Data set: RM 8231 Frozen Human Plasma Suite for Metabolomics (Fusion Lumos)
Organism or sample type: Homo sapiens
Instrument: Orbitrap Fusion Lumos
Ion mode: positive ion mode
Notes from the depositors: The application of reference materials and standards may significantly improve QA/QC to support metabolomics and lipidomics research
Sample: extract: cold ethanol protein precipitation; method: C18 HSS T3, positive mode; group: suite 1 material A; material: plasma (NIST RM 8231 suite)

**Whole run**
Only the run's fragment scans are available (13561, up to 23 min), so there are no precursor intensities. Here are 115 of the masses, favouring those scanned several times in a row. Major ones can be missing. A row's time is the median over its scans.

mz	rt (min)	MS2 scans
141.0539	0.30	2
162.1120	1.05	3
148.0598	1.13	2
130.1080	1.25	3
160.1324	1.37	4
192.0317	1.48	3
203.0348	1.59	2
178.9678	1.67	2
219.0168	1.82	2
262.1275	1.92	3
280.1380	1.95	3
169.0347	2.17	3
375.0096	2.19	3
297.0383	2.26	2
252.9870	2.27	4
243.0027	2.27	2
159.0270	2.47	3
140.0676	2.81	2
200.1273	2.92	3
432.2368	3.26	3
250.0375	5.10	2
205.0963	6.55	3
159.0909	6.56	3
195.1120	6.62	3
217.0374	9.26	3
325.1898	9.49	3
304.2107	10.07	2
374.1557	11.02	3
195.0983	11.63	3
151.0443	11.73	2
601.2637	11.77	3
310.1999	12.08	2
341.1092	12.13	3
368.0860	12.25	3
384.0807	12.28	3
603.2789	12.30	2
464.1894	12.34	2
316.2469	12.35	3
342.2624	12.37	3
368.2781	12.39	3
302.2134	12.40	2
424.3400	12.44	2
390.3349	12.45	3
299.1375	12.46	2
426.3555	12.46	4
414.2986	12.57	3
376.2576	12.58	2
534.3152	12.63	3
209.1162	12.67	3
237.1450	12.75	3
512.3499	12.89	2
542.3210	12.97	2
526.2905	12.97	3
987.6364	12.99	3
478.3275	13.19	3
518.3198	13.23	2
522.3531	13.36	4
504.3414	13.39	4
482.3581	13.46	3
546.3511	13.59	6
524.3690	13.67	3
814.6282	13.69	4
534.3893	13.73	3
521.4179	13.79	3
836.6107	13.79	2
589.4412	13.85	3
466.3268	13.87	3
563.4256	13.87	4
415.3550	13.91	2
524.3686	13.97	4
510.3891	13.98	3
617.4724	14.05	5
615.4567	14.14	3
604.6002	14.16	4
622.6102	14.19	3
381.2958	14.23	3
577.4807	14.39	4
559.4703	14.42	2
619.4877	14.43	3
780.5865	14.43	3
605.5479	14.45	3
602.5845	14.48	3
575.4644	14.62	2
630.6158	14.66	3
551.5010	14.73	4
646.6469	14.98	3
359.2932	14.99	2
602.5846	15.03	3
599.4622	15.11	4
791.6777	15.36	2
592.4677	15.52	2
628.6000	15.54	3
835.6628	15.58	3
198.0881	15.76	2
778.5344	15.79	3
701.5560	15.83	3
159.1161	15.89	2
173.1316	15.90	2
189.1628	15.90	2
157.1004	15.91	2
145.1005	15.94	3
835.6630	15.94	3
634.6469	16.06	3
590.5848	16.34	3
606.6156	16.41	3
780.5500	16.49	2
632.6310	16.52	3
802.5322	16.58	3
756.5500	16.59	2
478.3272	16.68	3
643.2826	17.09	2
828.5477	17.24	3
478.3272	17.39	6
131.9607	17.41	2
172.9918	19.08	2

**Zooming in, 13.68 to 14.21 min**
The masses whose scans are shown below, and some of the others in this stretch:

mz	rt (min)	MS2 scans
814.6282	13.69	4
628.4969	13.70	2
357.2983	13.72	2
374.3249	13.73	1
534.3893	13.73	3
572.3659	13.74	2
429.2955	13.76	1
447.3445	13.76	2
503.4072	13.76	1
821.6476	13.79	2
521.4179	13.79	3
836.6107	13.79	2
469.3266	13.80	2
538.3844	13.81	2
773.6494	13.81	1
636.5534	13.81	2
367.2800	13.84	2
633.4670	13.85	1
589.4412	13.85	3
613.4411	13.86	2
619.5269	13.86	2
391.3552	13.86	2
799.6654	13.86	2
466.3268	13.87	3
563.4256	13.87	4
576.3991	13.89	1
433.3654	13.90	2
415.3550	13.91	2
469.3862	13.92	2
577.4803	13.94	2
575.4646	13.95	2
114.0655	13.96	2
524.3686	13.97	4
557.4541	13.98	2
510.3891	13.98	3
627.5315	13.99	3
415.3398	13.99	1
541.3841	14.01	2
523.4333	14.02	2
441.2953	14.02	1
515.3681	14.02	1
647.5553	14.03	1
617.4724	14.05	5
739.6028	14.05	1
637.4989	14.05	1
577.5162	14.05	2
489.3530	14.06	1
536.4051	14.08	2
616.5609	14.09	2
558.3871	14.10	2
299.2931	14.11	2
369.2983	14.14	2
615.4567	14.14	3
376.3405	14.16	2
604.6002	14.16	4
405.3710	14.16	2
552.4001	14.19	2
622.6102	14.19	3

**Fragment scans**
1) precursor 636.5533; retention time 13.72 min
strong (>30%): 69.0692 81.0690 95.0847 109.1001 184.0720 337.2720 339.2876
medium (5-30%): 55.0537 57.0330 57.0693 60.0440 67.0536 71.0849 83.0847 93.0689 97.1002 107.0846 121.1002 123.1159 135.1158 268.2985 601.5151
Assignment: Level 3: DG 18:1_18:2 | C39H70O5 | [M+NH4]+. Double-bond positions are not determined.
Assigned peaks:
  55.0537 C4H7+
  57.0330 C3H5O+
  57.0693 C4H9+
  60.0440 C2H6NO+
  67.0536 C5H7+
  69.0692 C5H9+
  71.0849 C5H11+
  81.0690 C6H9+
  83.0847 C6H11+
  93.0689 C7H9+
  95.0847 C7H11+
  97.1002 C7H13+
  107.0846 C8H11+
  109.1001 C8H13+
  121.1002 C9H13+
  123.1159 C9H15+
  135.1158 C10H15+
  268.2985 C18H38N+
  337.2720 C21H37O3+
  339.2876 C21H39O3+
  601.5151 C39H69O4+

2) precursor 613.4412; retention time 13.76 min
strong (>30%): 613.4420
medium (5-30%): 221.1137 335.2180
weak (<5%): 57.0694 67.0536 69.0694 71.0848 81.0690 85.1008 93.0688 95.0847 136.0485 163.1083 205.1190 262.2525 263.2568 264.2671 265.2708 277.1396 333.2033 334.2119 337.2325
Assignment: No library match. Ranked ion formulas (unconfirmed): C36H62NaO6+, score 0.09. Small ions: 95.0847 C7H11+, 81.0690 C6H9+, 71.0848 C5H11+, 67.0536 C5H7+, 57.0694 C4H9+.

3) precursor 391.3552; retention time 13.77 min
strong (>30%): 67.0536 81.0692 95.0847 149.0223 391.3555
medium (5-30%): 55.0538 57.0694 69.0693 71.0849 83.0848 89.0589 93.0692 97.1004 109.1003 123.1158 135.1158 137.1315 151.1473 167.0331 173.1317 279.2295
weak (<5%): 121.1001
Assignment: Composition C26H47O2+; not identified further. Estimated probability 0.98.
Assigned peaks:
  55.0538 C4H7+
  57.0694 C4H9+
  67.0536 C5H7+
  69.0693 C5H9+
  71.0849 C5H11+
  81.0692 C6H9+
  83.0848 C6H11+
  93.0692 C7H9+
  95.0847 C7H11+
  97.1004 C7H13+
  109.1003 C8H13+
  121.1001 C9H13+
  123.1158 C9H15+
  135.1158 C10H15+
  137.1315 C10H17+
  151.1473 C11H19+
  173.1317 C13H17+
  279.2295 C18H31O2+
  391.3555 C26H47O2+ (precursor)

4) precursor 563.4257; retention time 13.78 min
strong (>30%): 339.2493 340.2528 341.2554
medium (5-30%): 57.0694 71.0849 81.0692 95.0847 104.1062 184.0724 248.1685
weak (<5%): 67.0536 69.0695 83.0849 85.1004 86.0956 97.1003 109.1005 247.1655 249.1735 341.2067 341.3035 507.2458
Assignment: Ion formula probably C32H60NaO6+. This ion alone may not settle the call. Some main peaks are unassigned, so the spectrum may be mixed.

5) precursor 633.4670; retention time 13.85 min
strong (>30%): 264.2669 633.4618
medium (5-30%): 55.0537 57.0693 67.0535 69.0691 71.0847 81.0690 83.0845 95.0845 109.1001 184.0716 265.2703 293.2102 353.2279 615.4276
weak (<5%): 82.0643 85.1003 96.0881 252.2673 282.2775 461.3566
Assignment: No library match. No formula scored well. Small ions: 109.1001 C8H13+, 95.0845 C7H11+, 85.1003 C6H13+, 83.0845 C6H11+, 82.0643 C5H8N+, 81.0690 C6H9+, 71.0847 C5H11+, 69.0691 C5H9+, 67.0535 C5H7+, 57.0693 C4H9+, 55.0537 C4H7+.

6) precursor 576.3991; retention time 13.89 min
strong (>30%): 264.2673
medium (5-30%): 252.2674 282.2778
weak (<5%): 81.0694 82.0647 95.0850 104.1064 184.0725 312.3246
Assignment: Tentatively the lipid LPC 22:2 (C30H58NO7P, [M+H]+). This scan alone may not settle the call. Estimated probability 0.54.
Assigned peaks:
  184.0725 C5H15NO4P+
  252.2674 C17H34N+
  264.2673 C18H34N+
  282.2778 C18H36NO+

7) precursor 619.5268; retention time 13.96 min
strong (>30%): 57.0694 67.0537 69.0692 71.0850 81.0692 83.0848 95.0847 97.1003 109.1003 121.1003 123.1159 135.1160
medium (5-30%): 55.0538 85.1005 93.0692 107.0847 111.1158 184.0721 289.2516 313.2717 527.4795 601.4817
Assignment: This mass peaks at the same time as that of scan 1, and together they fit one molecule, C39H70O5, as [M+NH4]+ there and [M+H]+ here. So this ion is probably C39H71O5+.
Assigned peaks:
  55.0538 C4H7+
  57.0694 C4H9+
  67.0537 C5H7+
  69.0692 C5H9+
  71.0850 C5H11+
  81.0692 C6H9+
  83.0848 C6H11+
  85.1005 C6H13+
  93.0692 C7H9+
  95.0847 C7H11+
  97.1003 C7H13+
  107.0847 C8H11+
  109.1003 C8H13+
  111.1158 C8H15+
  121.1003 C9H13+
  123.1159 C9H15+
  135.1160 C10H15+
  313.2717 C19H37O3+
  527.4795 C36H63O2+

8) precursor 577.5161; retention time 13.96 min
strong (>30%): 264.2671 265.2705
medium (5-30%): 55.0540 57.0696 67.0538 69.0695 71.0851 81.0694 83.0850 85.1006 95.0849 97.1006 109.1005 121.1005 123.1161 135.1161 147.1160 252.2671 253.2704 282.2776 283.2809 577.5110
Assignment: Ion formula probably C37H69O4+. Some main peaks are unassigned, so the spectrum may be mixed.

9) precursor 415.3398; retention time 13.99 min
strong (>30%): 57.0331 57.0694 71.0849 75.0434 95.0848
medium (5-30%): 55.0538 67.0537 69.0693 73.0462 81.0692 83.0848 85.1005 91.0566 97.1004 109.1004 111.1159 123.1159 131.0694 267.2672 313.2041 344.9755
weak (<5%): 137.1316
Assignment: C24H47O5+; most likely C24H46O5 as [M+H]+. No structure assigned. Estimated probability 0.80. Class: Glycerolipids.
Chance of each structure for C24H48O6 [M+H-H2O]+:
  11% 3-(2,3-Dihydroxypropoxy)-2-hydroxypropyl stearate, CCCCCCCCCCCCCCCCCC(=O)OCC(O)COCC(O)CO
  3% [2-(2,3-dihydroxypropoxy)-3-hydroxypropyl] octadecanoate, CCCCCCCCCCCCCCCCCC(=O)OCC(CO)OCC(O)CO
  86% not listed
Assigned peaks:
  55.0538 C4H7+
  57.0331 C3H5O+
  57.0694 C4H9+
  67.0537 C5H7+
  69.0693 C5H9+
  71.0849 C5H11+
  75.0434 C3H7O2+
  81.0692 C6H9+
  83.0848 C6H11+
  85.1005 C6H13+
  95.0848 C7H11+
  97.1004 C7H13+
  109.1004 C8H13+
  111.1159 C8H15+
  123.1159 C9H15+
  131.0694 C6H11O3+
  137.1316 C10H17+
  267.2672 C18H35O+

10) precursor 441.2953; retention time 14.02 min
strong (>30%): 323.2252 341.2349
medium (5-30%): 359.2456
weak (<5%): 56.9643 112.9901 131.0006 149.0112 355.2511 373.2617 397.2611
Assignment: Ion formula probably C26H42NaO4+. This scan alone may not settle the call. Some main peaks are unassigned, so the spectrum may be mixed.

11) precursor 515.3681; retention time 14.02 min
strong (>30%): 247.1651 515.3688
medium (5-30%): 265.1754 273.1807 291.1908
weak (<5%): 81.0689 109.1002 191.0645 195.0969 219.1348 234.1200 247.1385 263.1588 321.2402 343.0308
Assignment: Ion formula probably C30H52NaO5+. This scan alone may not settle the call. Estimated probability 0.72.
Assigned peaks:
  81.0689 C6H9+
  109.1002 C8H13+
  195.0969 C9H16NaO3+
  219.1348 C12H20NaO2+
  247.1651 C14H24NaO2+
  263.1588 C14H24NaO3+
  265.1754 C14H26NaO3+
  273.1807 C16H26NaO2+
  291.1908 C16H28NaO3+
  321.2402 C20H33O3+
  515.3688 C30H52NaO5+ (precursor)

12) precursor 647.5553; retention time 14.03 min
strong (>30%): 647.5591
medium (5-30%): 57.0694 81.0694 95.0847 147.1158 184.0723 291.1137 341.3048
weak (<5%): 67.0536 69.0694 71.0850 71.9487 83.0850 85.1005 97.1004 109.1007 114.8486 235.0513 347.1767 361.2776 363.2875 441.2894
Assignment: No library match. No formula scored well. Small ions: 147.1158 C11H15+, 109.1007 C8H13+, 97.1004 C7H13+, 95.0847 C7H11+, 85.1005 C6H13+, 83.0850 C6H11+, 81.0694 C6H9+, 71.0850 C5H11+, 69.0694 C5H9+, 67.0536 C5H7+, 57.0694 C4H9+.

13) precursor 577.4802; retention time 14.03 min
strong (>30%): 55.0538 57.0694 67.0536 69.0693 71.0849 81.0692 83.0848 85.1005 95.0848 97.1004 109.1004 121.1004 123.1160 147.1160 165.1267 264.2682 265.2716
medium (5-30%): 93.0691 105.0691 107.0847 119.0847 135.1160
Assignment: Ion formula probably C36H65O5+. This scan alone may not settle the call. Estimated probability 0.90.
Assigned peaks:
  55.0538 C4H7+
  57.0694 C4H9+
  67.0536 C5H7+
  69.0693 C5H9+
  71.0849 C5H11+
  81.0692 C6H9+
  83.0848 C6H11+
  85.1005 C6H13+
  93.0691 C7H9+
  95.0848 C7H11+
  97.1004 C7H13+
  105.0691 C8H9+
  107.0847 C8H11+
  109.1004 C8H13+
  119.0847 C9H11+
  121.1004 C9H13+
  123.1160 C9H15+
  135.1160 C10H15+
  147.1160 C11H15+
  165.1267 C11H17O+

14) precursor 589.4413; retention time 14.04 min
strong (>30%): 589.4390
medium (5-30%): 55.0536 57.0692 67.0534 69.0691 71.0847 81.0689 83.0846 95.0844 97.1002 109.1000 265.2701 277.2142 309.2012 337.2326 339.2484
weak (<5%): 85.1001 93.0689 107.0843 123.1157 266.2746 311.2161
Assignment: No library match. No formula scored well. Small ions: 123.1157 C9H15+, 109.1000 C8H13+, 107.0843 C8H11+, 97.1002 C7H13+, 95.0844 C7H11+, 93.0689 C7H9+, 85.1001 C6H13+, 83.0846 C6H11+, 81.0689 C6H9+, 71.0847 C5H11+, 69.0691 C5H9+, 67.0534 C5H7+, 57.0692 C4H9+, 55.0536 C4H7+.

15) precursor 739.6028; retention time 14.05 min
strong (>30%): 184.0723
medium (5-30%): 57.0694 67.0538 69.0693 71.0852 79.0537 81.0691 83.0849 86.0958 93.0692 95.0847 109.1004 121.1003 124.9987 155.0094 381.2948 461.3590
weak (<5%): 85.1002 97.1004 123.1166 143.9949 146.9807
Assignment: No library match. No formula scored well. Small ions: 121.1003 C9H13+, 109.1004 C8H13+, 95.0847 C7H11+, 93.0692 C7H9+, 86.0958 C5H12N+, 83.0849 C6H11+, 81.0691 C6H9+, 79.0537 C6H7+, 71.0852 C5H11+, 69.0693 C5H9+, 67.0538 C5H7+, 57.0694 C4H9+.

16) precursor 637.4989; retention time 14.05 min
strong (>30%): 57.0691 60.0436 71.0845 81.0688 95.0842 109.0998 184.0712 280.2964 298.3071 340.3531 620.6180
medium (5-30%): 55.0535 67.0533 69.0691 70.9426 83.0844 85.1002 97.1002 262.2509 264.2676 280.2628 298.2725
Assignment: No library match. No formula scored well. Small ions: 109.0998 C8H13+, 97.1002 C7H13+, 95.0842 C7H11+, 85.1002 C6H13+, 83.0844 C6H11+, 81.0688 C6H9+, 71.0845 C5H11+, 69.0691 C5H9+, 67.0533 C5H7+, 60.0436 C2H6NO+, 57.0691 C4H9+, 55.0535 C4H7+.

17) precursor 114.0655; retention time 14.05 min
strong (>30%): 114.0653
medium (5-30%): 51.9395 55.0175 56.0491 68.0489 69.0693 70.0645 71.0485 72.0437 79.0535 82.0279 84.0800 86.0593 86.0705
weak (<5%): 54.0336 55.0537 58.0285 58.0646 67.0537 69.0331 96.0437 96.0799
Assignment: C4H8N3O+; most likely C4H7N3O as [M+H]+. No structure assigned.

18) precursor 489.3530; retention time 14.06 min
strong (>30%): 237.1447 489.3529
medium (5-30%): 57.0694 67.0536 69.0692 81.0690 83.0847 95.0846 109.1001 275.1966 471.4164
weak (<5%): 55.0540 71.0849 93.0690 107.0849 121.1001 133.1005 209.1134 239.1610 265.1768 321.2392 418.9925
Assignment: Ion formula probably C28H50NaO5+. Estimated probability 0.70.
Assigned peaks:
  57.0694 C4H9+
  67.0536 C5H7+
  69.0692 C5H9+
  81.0690 C6H9+
  83.0847 C6H11+
  95.0846 C7H11+
  109.1001 C8H13+
  237.1447 C12H22NaO3+
  265.1768 C16H25O3+
  275.1966 C16H28NaO2+
  489.3529 C28H50NaO5+ (precursor)

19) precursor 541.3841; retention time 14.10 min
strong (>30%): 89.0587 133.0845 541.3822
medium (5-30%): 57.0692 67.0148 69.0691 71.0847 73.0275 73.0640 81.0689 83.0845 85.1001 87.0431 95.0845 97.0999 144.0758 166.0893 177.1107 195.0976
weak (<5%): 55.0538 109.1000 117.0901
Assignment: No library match. No formula scored well. Small ions: 144.0758 C5H10N3O2+, 133.0845 C6H13O3+, 117.0901 C6H13O2+, 109.1000 C8H13+, 97.0999 C7H13+, 95.0845 C7H11+, 89.0587 C4H9O2+, 87.0431 C4H7O2+, 85.1001 C6H13+, 83.0845 C6H11+, 81.0689 C6H9+, 73.0640 C4H9O+, 73.0275 C3H5O2+, 71.0847 C5H11+, 69.0691 C5H9+, 57.0692 C4H9+, 55.0538 C4H7+. Often a marker: 133.0845 (polyethylene glycol unit), 89.0587 (polyethylene glycol unit); isomers are possible.

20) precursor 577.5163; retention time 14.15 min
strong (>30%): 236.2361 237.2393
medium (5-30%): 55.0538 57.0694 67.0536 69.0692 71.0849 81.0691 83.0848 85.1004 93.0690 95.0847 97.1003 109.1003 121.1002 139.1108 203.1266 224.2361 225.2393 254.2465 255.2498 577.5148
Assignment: Ion formula probably C37H69O4+. Some main peaks are unassigned, so the spectrum may be mixed.

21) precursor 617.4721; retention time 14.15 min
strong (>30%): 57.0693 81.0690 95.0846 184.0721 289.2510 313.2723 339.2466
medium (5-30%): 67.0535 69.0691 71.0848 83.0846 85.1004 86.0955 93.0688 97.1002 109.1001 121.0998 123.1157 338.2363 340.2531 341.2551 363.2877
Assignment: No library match. No formula scored well. Small ions: 123.1157 C9H15+, 121.0998 C9H13+, 109.1001 C8H13+, 97.1002 C7H13+, 95.0846 C7H11+, 93.0688 C7H9+, 86.0955 C5H12N+, 85.1004 C6H13+, 83.0846 C6H11+, 81.0690 C6H9+, 71.0848 C5H11+, 69.0691 C5H9+, 67.0535 C5H7+, 57.0693 C4H9+.

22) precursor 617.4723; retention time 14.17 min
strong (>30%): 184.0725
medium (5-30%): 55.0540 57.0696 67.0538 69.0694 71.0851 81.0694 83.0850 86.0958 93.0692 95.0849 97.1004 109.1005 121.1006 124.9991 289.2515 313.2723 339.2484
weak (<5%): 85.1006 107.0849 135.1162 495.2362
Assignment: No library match. No formula scored well. Small ions: 121.1006 C9H13+, 109.1005 C8H13+, 97.1004 C7H13+, 95.0849 C7H11+, 93.0692 C7H9+, 86.0958 C5H12N+, 83.0850 C6H11+, 81.0694 C6H9+, 71.0851 C5H11+, 69.0694 C5H9+, 67.0538 C5H7+, 57.0696 C4H9+, 55.0540 C4H7+.

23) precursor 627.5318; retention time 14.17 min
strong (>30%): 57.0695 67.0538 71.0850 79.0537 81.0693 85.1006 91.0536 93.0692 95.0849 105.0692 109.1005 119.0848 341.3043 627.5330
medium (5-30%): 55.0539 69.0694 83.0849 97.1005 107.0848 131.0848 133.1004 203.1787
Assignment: Ion formula probably C41H71O4+. Estimated probability 0.51.
Assigned peaks:
  55.0539 C4H7+
  57.0695 C4H9+
  67.0538 C5H7+
  69.0694 C5H9+
  71.0850 C5H11+
  79.0537 C6H7+
  81.0693 C6H9+
  83.0849 C6H11+
  85.1006 C6H13+
  91.0536 C7H7+
  93.0692 C7H9+
  95.0849 C7H11+
  97.1005 C7H13+
  105.0692 C8H9+
  107.0848 C8H11+
  109.1005 C8H13+
  119.0848 C9H11+
  131.0848 C10H11+
  133.1004 C10H13+
  203.1787 C15H23+
  627.5330 C41H71O4+ (precursor)

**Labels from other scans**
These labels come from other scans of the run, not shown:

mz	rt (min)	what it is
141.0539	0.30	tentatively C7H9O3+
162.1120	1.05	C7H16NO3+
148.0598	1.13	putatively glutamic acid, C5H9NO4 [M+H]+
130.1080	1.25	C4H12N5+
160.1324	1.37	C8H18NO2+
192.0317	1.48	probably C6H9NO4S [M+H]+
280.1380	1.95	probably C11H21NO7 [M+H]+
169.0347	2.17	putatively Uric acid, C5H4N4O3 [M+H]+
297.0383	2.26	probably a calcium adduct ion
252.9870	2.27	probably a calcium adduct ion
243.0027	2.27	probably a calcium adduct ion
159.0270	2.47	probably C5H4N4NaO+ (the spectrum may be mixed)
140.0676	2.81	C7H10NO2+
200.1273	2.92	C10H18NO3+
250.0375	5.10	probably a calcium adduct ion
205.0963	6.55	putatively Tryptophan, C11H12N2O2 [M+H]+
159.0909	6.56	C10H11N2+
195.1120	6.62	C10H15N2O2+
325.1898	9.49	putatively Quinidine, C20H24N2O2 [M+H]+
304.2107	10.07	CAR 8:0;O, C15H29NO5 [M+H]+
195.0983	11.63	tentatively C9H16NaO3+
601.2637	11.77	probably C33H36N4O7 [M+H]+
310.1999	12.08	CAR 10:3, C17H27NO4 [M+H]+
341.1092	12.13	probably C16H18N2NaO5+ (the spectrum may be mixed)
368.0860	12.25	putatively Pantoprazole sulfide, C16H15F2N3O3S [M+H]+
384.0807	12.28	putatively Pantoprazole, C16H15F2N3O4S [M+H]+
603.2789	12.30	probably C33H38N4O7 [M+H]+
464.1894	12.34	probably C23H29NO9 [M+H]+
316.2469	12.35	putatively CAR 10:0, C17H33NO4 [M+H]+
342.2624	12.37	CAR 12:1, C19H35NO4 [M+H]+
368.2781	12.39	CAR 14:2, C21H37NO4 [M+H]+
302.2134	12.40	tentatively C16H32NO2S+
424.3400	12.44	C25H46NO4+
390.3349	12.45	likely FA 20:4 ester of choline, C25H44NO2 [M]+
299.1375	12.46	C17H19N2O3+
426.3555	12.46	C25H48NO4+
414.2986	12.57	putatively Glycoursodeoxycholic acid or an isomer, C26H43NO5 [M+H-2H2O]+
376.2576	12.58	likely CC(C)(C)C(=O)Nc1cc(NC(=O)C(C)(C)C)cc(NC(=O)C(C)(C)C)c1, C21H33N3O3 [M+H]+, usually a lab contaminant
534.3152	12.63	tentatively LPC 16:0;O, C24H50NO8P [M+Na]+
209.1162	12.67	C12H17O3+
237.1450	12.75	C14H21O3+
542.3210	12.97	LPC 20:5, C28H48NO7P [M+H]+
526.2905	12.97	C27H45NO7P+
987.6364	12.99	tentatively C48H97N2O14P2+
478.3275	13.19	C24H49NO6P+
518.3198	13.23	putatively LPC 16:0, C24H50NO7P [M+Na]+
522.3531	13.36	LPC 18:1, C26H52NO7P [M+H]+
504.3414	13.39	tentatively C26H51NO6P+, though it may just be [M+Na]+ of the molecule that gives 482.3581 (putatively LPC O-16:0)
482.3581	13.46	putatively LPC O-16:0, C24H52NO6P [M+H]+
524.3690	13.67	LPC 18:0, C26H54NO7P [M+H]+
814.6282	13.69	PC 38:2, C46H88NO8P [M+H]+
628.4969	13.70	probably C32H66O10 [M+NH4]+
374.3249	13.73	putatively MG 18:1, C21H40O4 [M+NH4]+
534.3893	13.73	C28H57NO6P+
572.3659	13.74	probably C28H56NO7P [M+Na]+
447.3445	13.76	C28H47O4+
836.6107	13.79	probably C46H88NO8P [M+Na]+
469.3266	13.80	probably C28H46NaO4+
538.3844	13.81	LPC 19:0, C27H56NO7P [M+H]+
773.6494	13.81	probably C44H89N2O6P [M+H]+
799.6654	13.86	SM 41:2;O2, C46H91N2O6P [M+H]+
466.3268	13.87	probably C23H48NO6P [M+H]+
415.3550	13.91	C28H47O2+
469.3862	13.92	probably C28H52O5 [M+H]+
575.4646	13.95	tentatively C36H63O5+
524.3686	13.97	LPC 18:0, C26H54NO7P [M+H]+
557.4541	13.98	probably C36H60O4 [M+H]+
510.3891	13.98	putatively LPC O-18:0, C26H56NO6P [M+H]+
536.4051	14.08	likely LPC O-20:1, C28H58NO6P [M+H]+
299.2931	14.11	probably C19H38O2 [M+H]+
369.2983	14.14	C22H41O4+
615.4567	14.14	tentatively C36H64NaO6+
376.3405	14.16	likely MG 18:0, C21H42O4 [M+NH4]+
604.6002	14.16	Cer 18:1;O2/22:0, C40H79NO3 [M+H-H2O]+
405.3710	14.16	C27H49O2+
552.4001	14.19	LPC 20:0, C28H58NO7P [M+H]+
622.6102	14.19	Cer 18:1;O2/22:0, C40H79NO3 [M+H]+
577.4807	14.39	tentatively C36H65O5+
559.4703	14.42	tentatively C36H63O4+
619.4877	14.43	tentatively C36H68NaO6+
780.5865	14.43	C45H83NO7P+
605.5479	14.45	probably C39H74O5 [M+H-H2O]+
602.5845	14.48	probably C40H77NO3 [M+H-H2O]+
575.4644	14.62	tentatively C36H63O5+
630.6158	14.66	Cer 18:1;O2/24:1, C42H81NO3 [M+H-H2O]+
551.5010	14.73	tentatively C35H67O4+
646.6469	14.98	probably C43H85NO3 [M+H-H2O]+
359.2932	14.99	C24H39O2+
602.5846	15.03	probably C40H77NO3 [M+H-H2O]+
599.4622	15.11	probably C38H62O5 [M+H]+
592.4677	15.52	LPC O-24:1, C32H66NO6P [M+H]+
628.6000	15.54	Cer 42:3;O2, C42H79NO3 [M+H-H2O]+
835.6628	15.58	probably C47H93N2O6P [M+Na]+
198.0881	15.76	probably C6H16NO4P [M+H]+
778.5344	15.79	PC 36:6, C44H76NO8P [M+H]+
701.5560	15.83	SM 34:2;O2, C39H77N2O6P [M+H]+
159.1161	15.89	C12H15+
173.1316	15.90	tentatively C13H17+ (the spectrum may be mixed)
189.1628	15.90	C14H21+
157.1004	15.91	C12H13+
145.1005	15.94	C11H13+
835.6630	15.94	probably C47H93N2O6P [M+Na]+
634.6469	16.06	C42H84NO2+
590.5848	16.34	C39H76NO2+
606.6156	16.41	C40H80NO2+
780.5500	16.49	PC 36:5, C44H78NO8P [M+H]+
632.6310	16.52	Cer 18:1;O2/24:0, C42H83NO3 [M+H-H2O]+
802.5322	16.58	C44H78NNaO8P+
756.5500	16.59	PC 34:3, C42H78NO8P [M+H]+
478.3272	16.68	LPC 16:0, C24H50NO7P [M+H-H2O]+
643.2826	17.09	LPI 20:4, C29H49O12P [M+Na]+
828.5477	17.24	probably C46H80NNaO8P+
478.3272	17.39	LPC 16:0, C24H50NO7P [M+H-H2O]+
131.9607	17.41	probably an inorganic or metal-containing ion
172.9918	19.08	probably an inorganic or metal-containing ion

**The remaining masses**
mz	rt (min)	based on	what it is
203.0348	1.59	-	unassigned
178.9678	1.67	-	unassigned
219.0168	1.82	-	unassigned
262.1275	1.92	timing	probably [M+H-H2O]+ of the molecule that gives 280.1380 (C11H21NO7)
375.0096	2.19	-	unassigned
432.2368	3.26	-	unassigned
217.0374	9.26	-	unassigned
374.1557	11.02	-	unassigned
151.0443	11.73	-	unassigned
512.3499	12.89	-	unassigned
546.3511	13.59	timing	probably [M+Na]+ of the molecule that gives 524.3690 (LPC 18:0)
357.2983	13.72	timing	probably [M+H]+ of the molecule that gives 374.3249 (putatively MG 18:1)
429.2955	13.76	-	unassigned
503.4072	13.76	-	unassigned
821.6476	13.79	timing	probably [M+Na]+ of the molecule that gives 799.6654 (SM 41:2;O2)
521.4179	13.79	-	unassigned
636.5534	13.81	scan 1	DG 18:1_18:2, C39H70O5 [M+NH4]+
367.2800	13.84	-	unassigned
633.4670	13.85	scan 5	unassigned
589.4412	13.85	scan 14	unassigned
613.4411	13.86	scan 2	unassigned
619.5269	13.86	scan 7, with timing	probably [M+H]+ of the molecule that gives 636.5534 (DG 18:1_18:2)
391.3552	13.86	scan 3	C26H47O2+
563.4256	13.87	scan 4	tentatively C32H60NaO6+ (the spectrum may be mixed)
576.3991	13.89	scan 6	tentatively LPC 22:2, C30H58NO7P [M+H]+
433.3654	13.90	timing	probably [M+H-2H2O]+ of the molecule that gives 469.3862 (C28H52O5)
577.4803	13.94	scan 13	tentatively C36H65O5+
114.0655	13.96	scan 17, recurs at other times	probably C4H7N3O [M+H]+ (perhaps background, or a peak's tail)
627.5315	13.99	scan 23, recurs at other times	tentatively C41H71O4+ (perhaps background, or a peak's tail)
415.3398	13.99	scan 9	probably C24H46O5 [M+H]+
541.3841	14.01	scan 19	unassigned
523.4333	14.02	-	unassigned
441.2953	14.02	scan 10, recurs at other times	tentatively C26H42NaO4+ (the spectrum may be mixed) (perhaps background, or a peak's tail)
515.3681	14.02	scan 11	tentatively C30H52NaO5+
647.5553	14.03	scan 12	unassigned
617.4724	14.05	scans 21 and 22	unassigned
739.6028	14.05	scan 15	unassigned
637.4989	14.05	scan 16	unassigned
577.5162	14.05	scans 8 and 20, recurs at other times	tentatively C37H69O4+ (the spectrum may be mixed) (perhaps background, or a peak's tail)
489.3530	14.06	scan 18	tentatively C28H50NaO5+
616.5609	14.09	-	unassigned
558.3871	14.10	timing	probably [M+Na]+ of the molecule that gives 536.4051 (likely LPC O-20:1)
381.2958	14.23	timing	probably [M+Na]+ of the molecule that gives 376.3405 (likely MG 18:0)
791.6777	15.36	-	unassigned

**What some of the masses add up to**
- At 1.95 min, 2 masses probably come from one molecule, C11H21NO7: 280.1380 [M+H]+ and 262.1275 [M+H-H2O]+.
- At 13.67 min, 2 masses probably come from one molecule, LPC 18:0 (C26H54NO7P): 524.3690 [M+H]+ and 546.3511 [M+Na]+.
- At 13.73 min, 2 masses probably come from one molecule, putatively MG 18:1 (C21H40O4): 374.3249 [M+NH4]+ and 357.2983 [M+H]+.
- At 13.81 min, 2 masses probably come from one molecule, DG 18:1_18:2 (C39H70O5): 636.5534 [M+NH4]+ and 619.5269 [M+H]+.
- At 13.86 min, 2 masses probably come from one molecule, SM 41:2;O2 (C46H91N2O6P): 799.6654 [M+H]+ and 821.6476 [M+Na]+.
- At 13.92 min, 2 masses probably come from one molecule, C28H52O5: 469.3862 [M+H]+ and 433.3654 [M+H-2H2O]+.
- At 14.08 min, 2 masses probably come from one molecule, likely LPC O-20:1 (C28H58NO6P): 536.4051 [M+H]+ and 558.3871 [M+Na]+.
- At 14.16 min, 2 masses probably come from one molecule, likely MG 18:0 (C21H42O4): 376.3405 [M+NH4]+ and 381.2958 [M+Na]+.